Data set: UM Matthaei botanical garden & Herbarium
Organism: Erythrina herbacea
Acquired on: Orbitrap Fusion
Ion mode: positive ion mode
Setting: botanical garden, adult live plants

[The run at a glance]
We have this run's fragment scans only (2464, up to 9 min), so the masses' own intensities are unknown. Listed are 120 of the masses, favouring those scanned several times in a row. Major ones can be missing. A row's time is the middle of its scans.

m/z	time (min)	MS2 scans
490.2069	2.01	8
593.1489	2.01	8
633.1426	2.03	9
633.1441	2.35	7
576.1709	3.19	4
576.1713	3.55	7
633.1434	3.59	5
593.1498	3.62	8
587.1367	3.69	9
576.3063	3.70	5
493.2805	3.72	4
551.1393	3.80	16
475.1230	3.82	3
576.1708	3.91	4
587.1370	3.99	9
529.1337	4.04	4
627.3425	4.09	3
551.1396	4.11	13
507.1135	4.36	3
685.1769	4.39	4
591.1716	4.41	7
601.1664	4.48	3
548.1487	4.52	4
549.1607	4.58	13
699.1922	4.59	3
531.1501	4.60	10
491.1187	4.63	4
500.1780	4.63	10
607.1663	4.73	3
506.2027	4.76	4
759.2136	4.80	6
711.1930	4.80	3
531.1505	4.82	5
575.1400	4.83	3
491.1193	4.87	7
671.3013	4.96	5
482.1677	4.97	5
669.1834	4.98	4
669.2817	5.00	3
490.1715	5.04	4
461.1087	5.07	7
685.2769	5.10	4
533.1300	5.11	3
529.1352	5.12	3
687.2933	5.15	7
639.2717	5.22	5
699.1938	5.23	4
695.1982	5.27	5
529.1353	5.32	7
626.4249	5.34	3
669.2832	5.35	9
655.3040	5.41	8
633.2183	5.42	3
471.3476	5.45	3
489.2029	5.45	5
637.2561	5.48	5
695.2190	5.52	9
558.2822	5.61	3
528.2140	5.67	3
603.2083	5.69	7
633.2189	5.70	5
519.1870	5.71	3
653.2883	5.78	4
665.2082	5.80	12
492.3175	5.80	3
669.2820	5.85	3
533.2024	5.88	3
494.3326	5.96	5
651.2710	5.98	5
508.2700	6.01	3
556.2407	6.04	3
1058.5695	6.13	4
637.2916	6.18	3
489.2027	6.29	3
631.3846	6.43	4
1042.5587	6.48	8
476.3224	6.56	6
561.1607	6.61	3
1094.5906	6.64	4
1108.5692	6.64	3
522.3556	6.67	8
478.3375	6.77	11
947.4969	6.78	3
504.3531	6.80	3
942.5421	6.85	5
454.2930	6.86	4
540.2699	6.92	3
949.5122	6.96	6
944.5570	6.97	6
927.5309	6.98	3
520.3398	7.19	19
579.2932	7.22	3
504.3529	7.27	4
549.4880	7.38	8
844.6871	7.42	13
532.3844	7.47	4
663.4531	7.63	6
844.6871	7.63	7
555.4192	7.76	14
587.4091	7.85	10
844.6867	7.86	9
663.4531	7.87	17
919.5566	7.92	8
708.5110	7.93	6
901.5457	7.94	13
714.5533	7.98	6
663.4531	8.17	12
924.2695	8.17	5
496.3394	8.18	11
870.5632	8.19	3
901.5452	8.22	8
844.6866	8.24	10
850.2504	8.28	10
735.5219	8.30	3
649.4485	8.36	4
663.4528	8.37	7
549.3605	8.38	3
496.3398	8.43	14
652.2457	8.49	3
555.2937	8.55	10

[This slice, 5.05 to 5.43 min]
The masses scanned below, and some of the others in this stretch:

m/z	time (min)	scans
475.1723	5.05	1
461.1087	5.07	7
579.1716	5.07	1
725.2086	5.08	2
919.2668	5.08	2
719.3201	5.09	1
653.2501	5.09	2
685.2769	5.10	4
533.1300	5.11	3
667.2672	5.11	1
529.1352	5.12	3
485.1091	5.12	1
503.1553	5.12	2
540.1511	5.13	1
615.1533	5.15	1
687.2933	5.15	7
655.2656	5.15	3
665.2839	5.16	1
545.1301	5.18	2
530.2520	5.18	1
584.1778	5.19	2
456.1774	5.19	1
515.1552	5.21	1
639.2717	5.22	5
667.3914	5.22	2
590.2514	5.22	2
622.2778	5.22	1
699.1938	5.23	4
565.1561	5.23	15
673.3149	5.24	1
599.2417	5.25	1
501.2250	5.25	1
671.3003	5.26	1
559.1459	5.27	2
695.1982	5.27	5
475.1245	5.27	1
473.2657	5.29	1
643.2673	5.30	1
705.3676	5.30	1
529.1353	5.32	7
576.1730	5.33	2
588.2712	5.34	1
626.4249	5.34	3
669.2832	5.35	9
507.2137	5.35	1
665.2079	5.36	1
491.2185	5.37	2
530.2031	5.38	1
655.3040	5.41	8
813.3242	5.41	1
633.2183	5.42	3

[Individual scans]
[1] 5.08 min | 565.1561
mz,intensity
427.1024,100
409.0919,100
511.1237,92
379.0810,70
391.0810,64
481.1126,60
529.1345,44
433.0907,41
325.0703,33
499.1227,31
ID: Isoschaftoside, C26H28O14, [M+H]+, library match (level 2). SMILES O=c1cc(-c2ccc(O)cc2)oc2c(C3OC(CO)C(O)C(O)C3O)c(O)c(C3OCC(O)C(O)C3O)c(O)c12 The isomer Schaftoside (O=c1cc(-c2ccc(O)cc2)oc2c(C3OCC(O)C(O)C3O)c(O)c(C3OC(CO)C(O)C(O)C3O)c(O)c12) fits about as well. Class: Phenylpropanoids and polyketides > Flavonoids.

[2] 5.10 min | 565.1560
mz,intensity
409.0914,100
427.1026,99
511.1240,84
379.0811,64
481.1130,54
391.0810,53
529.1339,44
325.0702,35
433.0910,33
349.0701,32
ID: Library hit: Isoschaftoside; C26H28O14; [M+H]+; O=c1cc(-c2ccc(O)cc2)oc2c(C3OC(CO)C(O)C(O)C3O)c(O)c(C3OCC(O)C(O)C3O)c(O)c12. Ambiguous: Schaftoside (O=c1cc(-c2ccc(O)cc2)oc2c(C3OCC(O)C(O)C3O)c(O)c(C3OC(CO)C(O)C(O)C3O)c(O)c12) fits too. Compound class: Flavonoids.

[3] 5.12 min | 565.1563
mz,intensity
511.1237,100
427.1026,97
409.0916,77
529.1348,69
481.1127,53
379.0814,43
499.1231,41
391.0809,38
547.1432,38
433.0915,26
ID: Putatively Isoschaftoside (C26H28O14, [M+H]+): O=c1cc(-c2ccc(O)cc2)oc2c(C3OC(CO)C(O)C(O)C3O)c(O)c(C3OCC(O)C(O)C3O)c(O)c12 Alternative with the same formula: Schaftoside (O=c1cc(-c2ccc(O)cc2)oc2c(C3OCC(O)C(O)C3O)c(O)c(C3OC(CO)C(O)C(O)C3O)c(O)c12). Class: Phenylpropanoids and polyketides / Flavonoids.

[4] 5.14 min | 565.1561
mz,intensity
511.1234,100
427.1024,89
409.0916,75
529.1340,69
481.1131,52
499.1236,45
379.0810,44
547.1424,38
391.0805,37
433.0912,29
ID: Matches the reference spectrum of Isoschaftoside. Formula C26H28O14, ion [M+H]+, structure C1(c2c(O)c(C3OC(CO)C(O)C(O)C3O)c3oc(-c4ccc(O)cc4)cc(=O)c3c2O)OCC(O)C(O)C1O. (Flavonoids)

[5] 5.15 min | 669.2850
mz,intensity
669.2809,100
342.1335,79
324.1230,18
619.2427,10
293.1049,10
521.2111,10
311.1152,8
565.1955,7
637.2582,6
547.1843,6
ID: No confident match or formula.

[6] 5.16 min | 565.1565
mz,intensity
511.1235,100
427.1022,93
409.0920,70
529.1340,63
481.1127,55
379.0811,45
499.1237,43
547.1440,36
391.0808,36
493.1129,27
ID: Isoschaftoside, C26H28O14, [M+H]+, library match (level 2). SMILES O=c1cc(-c2ccc(O)cc2)oc2c(C3OC(CO)C(O)C(O)C3O)c(O)c(C3OCC(O)C(O)C3O)c(O)c12 The isomer Schaftoside (O=c1cc(-c2ccc(O)cc2)oc2c(C3OCC(O)C(O)C3O)c(O)c(C3OC(CO)C(O)C(O)C3O)c(O)c12) fits about as well. (Flavonoids)

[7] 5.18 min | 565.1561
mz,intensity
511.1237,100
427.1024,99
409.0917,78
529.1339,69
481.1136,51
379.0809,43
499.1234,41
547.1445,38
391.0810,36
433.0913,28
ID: [M+H]+ of Isoschaftoside (C26H28O14); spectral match. O=c1cc(-c2ccc(O)cc2)oc2c(C3OC(CO)C(O)C(O)C3O)c(O)c(C3OCC(O)C(O)C3O)c(O)c12. Compound class: Flavonoids.

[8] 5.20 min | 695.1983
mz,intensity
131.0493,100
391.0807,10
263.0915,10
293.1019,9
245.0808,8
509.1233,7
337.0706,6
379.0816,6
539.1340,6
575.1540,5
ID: Likely formula C35H34O15 ([M+H]+, ion C35H35O15+). Likely class: Flavonoids.
Ranked candidates for C35H34O15 [M+H]+:
  O=C(C=Cc1ccccc1)OC1C(c2c(O)c(C3OCC(O)C(O)C3O)c(O)c3c(=O)cc(-c4ccc(O)cc4)oc23)OC(CO)C(O)C1O (in silico): 0.08
  O=C(C=Cc1ccccc1)OC1C(c2c(O)c(C3OCC(O)C(O)C3O)c3oc(-c4ccc(O)cc4)cc(=O)c3c2O)OC(CO)C(O)C1O (in silico): 0.07
  something else: 0.85

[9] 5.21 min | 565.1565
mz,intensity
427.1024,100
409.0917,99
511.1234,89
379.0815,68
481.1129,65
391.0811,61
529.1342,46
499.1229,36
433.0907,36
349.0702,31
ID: C26H28O14, seen as [M+H]+. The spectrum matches Isoschaftoside, c12oc(-c3ccc(O)cc3)cc(=O)c1c(O)c(C1OCC(O)C(O)C1O)c(O)c2C1OC(CO)C(O)C(O)C1O (MSI level 2). The spectrum does not separate it from Schaftoside (O=c1cc(-c2ccc(O)cc2)oc2c(C3OCC(O)C(O)C3O)c(O)c(C3OC(CO)C(O)C(O)C3O)c(O)c12). Class: Phenylpropanoids and polyketides > Flavonoids.

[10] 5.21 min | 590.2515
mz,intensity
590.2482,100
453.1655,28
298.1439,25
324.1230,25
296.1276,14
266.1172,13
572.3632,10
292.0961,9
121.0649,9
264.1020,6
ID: Small ions: 121.0649 C8H9O+.

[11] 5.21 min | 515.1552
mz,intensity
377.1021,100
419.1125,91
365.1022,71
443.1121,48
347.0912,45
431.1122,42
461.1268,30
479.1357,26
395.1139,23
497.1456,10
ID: Tentative composition C26H27O11+.

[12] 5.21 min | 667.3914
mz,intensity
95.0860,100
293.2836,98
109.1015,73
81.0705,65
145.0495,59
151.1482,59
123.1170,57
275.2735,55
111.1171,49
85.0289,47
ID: Small ions: 151.1482 C11H19+, 145.0495 C6H9O4+, 123.1170 C9H15+, 109.1015 C8H13+, 95.0860 C7H11+.

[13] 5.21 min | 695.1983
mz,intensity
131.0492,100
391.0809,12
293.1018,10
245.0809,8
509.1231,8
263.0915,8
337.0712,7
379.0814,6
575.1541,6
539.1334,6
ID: Likely formula C35H34O15 ([M+H]+, ion C35H35O15+). Likely class: Flavonoids.
Ranked candidates for C35H34O15 [M+H]+:
  O=C(C=Cc1ccccc1)OC1C(c2c(O)c(C3OCC(O)C(O)C3O)c(O)c3c(=O)cc(-c4ccc(O)cc4)oc23)OC(CO)C(O)C1O (in silico): 0.08
  O=C(C=Cc1ccccc1)OC1C(c2c(O)c(C3OCC(O)C(O)C3O)c3oc(-c4ccc(O)cc4)cc(=O)c3c2O)OC(CO)C(O)C1O (in silico): 0.07
  something else: 0.85

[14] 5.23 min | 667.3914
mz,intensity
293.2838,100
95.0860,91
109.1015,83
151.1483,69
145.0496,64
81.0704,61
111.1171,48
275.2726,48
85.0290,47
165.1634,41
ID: Small ions: 151.1483 C11H19+, 145.0496 C6H9O4+, 109.1015 C8H13+, 95.0860 C7H11+, 81.0704 C6H9+.

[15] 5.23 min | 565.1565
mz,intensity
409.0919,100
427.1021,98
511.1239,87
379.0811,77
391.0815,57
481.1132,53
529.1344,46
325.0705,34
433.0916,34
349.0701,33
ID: C26H28O14, seen as [M+H]+. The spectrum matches Isoschaftoside, O=c1cc(-c2ccc(O)cc2)oc2c(C3OC(CO)C(O)C(O)C3O)c(O)c(C3OCC(O)C(O)C3O)c(O)c12 (MSI level 2). Could also be Schaftoside (O=c1cc(-c2ccc(O)cc2)oc2c(C3OCC(O)C(O)C3O)c(O)c(C3OC(CO)C(O)C(O)C3O)c(O)c12). Belongs to Flavonoids.

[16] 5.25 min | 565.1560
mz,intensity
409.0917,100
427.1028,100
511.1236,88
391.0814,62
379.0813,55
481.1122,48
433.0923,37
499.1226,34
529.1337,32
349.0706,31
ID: C26H28O14, seen as [M+H]+. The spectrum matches Isoschaftoside, O=c1cc(-c2ccc(O)cc2)oc2c(C3OC(CO)C(O)C(O)C3O)c(O)c(C3OCC(O)C(O)C3O)c(O)c12 (MSI level 2). Ambiguous: Schaftoside (O=c1cc(-c2ccc(O)cc2)oc2c(C3OCC(O)C(O)C3O)c(O)c(C3OC(CO)C(O)C(O)C3O)c(O)c12) fits too. Belongs to Flavonoids.

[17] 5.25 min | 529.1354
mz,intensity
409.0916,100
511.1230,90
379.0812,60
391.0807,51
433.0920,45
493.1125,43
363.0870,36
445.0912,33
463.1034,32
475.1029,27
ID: The ion is C26H25O12+.

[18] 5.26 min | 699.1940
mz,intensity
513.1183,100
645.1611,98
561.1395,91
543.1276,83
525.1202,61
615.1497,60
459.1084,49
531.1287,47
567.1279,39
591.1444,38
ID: Not annotated.

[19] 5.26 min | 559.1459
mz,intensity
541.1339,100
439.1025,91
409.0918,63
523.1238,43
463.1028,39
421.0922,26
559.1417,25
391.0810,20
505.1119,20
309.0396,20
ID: Formula only (level 4): C18H20F2N10O9, [M+H]+.

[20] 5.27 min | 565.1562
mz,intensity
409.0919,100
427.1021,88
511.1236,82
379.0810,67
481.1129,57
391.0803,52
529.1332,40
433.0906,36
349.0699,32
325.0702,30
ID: [M+H]+, C26H28O14, O=c1cc(-c2ccc(O)cc2)oc2c(C3OC(CO)C(O)C(O)C3O)c(O)c(C3OCC(O)C(O)C3O)c(O)c12, Isoschaftoside [level 2] Alternative with the same formula: Schaftoside (O=c1cc(-c2ccc(O)cc2)oc2c(C3OCC(O)C(O)C3O)c(O)c(C3OC(CO)C(O)C(O)C3O)c(O)c12). Class: Phenylpropanoids and polyketides / Flavonoids.

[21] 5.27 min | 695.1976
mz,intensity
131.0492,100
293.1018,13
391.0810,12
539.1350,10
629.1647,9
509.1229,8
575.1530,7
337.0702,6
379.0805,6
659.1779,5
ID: Likely formula C35H34O15 ([M+H]+, ion C35H35O15+). Likely class: Flavonoids.
Ranked candidates for C35H34O15 [M+H]+:
  O=C(C=Cc1ccccc1)OC1C(c2c(O)c(C3OCC(O)C(O)C3O)c(O)c3c(=O)cc(-c4ccc(O)cc4)oc23)OC(CO)C(O)C1O (in silico): 0.08
  O=C(C=Cc1ccccc1)OC1C(c2c(O)c(C3OCC(O)C(O)C3O)c3oc(-c4ccc(O)cc4)cc(=O)c3c2O)OC(CO)C(O)C1O (in silico): 0.07
  something else: 0.85

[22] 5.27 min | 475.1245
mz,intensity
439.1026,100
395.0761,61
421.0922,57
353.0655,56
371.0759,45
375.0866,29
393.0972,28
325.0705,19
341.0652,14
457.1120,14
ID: Tentative composition C23H23O11+. A better scan would help confirm this.

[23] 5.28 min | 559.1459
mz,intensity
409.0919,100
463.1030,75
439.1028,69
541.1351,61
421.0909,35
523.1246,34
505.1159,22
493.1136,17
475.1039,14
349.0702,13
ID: Tentative composition C27H27O13+. A better scan would help confirm this.

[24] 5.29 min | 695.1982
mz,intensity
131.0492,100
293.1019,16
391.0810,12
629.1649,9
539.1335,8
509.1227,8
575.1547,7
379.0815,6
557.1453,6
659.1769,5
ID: Likely formula C35H34O15 ([M+H]+, ion C35H35O15+). Likely class: Flavonoids.
Ranked candidates for C35H34O15 [M+H]+:
  O=C(C=Cc1ccccc1)OC1C(c2c(O)c(C3OCC(O)C(O)C3O)c(O)c3c(=O)cc(-c4ccc(O)cc4)oc23)OC(CO)C(O)C1O (in silico): 0.08
  O=C(C=Cc1ccccc1)OC1C(c2c(O)c(C3OCC(O)C(O)C3O)c3oc(-c4ccc(O)cc4)cc(=O)c3c2O)OC(CO)C(O)C1O (in silico): 0.07
  something else: 0.85

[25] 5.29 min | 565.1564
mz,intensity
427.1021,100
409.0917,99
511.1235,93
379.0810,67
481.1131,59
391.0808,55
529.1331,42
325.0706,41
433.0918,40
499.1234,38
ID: [M+H]+ of Isoschaftoside (C26H28O14); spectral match. O=c1cc(-c2ccc(O)cc2)oc2c(C3OC(CO)C(O)C(O)C3O)c(O)c(C3OCC(O)C(O)C3O)c(O)c12 Ambiguous: Schaftoside (O=c1cc(-c2ccc(O)cc2)oc2c(C3OCC(O)C(O)C3O)c(O)c(C3OC(CO)C(O)C(O)C3O)c(O)c12) fits too. (Phenylpropanoids and polyketides > Flavonoids)

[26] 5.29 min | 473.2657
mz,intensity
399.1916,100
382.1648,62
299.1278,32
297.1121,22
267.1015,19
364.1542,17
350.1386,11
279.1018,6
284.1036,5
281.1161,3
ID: The ion is C29H38NaO4+. Another ion of the same compound would help confirm this.

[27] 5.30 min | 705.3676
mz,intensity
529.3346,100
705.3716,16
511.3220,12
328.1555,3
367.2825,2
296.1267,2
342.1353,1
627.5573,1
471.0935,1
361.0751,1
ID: Tentative composition C33H54N4NaO11+.

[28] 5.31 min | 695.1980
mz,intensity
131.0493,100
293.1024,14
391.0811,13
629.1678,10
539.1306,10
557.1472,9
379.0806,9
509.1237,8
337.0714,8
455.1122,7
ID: Likely formula C35H34O15 ([M+H]+, ion C35H35O15+). Likely class: Flavonoids.
Ranked candidates for C35H34O15 [M+H]+:
  O=C(C=Cc1ccccc1)OC1C(c2c(O)c(C3OCC(O)C(O)C3O)c(O)c3c(=O)cc(-c4ccc(O)cc4)oc23)OC(CO)C(O)C1O (in silico): 0.08
  O=C(C=Cc1ccccc1)OC1C(c2c(O)c(C3OCC(O)C(O)C3O)c3oc(-c4ccc(O)cc4)cc(=O)c3c2O)OC(CO)C(O)C1O (in silico): 0.07
  something else: 0.85

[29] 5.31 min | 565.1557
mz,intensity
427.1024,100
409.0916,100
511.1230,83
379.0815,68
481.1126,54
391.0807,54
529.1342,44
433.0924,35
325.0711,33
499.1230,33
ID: Isoschaftoside, C26H28O14, [M+H]+, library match (level 2). SMILES c1(O)ccc(-c2cc(=O)c3c(O)c(C4OCC(O)C(O)C4O)c(O)c(C4OC(CO)C(O)C(O)C4O)c3o2)cc1 The isomer Schaftoside (O=c1cc(-c2ccc(O)cc2)oc2c(C3OCC(O)C(O)C3O)c(O)c(C3OC(CO)C(O)C(O)C3O)c(O)c12) fits about as well. Belongs to Phenylpropanoids and polyketides > Flavonoids.

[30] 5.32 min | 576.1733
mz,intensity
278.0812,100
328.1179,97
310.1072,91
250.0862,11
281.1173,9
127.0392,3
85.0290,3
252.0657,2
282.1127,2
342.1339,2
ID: Tentative composition C28H31KN3O8+. Another ion of the same compound would help confirm this.

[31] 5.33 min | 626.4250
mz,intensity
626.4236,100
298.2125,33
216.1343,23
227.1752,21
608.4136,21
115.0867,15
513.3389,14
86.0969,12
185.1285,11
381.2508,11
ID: Likely formula C30H55N7O7 ([M+H]+, ion C30H56N7O7+). Likely class: Carboxylic acids and derivatives.

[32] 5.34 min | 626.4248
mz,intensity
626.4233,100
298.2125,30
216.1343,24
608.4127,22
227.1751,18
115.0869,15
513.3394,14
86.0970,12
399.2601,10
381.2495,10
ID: Likely formula C30H55N7O7 ([M+H]+, ion C30H56N7O7+). Likely class: Carboxylic acids and derivatives.

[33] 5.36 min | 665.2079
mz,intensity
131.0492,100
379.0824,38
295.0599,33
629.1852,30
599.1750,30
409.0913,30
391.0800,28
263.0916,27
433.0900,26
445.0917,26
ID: Tentative composition C31H37O16+.

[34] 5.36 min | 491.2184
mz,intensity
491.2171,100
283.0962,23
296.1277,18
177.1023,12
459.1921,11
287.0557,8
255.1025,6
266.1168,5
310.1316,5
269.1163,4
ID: Losses from the precursor: CH4O to 459.1921.

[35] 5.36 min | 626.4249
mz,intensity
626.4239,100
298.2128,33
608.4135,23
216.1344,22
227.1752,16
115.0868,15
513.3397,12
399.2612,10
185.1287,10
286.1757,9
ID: Likely formula C30H55N7O7 ([M+H]+, ion C30H56N7O7+). Likely class: Carboxylic acids and derivatives.

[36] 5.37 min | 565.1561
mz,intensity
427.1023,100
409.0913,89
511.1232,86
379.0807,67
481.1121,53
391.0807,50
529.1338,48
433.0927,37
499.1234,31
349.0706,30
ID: [M+H]+ of Isoschaftoside (C26H28O14); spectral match. O=c1cc(-c2ccc(O)cc2)oc2c(C3OC(CO)C(O)C(O)C3O)c(O)c(C3OCC(O)C(O)C3O)c(O)c12 The isomer Schaftoside (O=c1cc(-c2ccc(O)cc2)oc2c(C3OCC(O)C(O)C3O)c(O)c(C3OC(CO)C(O)C(O)C3O)c(O)c12) fits about as well. Belongs to Phenylpropanoids and polyketides > Flavonoids.

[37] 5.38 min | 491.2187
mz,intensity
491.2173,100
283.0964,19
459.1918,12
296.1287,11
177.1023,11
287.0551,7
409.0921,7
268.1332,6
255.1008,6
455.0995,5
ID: Candidate ion formulas, none certain: C28H31N2O6+, score 0.12.

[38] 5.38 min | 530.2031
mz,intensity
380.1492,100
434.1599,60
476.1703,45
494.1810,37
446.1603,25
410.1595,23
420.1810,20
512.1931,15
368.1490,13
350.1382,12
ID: Tentative composition C27H32NO10+.

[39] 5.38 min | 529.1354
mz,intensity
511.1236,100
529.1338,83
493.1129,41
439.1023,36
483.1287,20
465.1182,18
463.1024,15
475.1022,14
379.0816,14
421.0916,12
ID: Precursor ion composition C17H19F2N10O8+; no structure assigned.

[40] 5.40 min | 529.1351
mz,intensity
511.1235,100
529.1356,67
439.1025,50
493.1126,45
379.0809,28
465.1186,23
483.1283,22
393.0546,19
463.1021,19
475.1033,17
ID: Losses from the precursor: 3 H2O to 475.1033.

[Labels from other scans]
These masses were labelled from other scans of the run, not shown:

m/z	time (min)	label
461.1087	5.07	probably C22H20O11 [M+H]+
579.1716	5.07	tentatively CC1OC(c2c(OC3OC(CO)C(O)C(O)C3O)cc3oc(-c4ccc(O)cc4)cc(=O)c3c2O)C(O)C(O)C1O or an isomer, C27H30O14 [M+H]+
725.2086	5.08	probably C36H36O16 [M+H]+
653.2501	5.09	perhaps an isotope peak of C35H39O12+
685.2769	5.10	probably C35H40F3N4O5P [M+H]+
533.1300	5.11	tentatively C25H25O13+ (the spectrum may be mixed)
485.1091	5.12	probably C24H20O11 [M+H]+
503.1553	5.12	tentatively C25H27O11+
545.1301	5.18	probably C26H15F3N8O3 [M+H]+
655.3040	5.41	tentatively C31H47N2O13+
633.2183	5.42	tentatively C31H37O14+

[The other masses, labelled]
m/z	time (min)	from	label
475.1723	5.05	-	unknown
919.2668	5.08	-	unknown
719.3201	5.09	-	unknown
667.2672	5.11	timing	probably [M+H-H2O]+ of the molecule that gives 685.2769 (C35H40F3N4O5P)
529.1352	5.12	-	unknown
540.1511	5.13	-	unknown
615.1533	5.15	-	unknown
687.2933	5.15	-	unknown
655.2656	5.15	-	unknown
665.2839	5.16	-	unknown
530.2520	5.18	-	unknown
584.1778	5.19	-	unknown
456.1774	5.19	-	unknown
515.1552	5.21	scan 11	tentatively C26H27O11+
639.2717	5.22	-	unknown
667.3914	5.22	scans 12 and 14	unknown
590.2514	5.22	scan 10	unknown
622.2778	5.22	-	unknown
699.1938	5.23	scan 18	unknown
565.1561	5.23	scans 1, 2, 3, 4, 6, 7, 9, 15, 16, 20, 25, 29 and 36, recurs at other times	putatively Isoschaftoside or an isomer, C26H28O14 [M+H]+ (perhaps background, or a peak's tail)
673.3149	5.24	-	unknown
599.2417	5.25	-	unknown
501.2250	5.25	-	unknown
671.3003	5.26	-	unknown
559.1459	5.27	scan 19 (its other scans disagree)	probably C18H20F2N10O9 [M+H]+
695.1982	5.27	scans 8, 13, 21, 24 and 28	probably C35H34O15 [M+H]+
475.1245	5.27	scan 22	tentatively C23H23O11+
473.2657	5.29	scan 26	probably C29H38NaO4+
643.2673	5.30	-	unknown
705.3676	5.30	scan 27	tentatively C33H54N4NaO11+
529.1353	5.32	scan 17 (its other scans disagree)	C26H25O12+
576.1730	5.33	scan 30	tentatively C28H31KN3O8+
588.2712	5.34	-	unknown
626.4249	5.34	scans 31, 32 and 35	probably C30H55N7O7 [M+H]+
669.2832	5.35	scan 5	unknown
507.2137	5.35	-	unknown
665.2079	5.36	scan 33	tentatively C31H37O16+
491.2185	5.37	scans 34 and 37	unknown
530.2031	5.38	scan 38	tentatively C27H32NO10+
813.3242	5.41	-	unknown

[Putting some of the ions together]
- At 5.10 min, 2 masses probably come from one molecule, C35H40F3N4O5P: 685.2769 [M+H]+ and 667.2672 [M+H-H2O]+.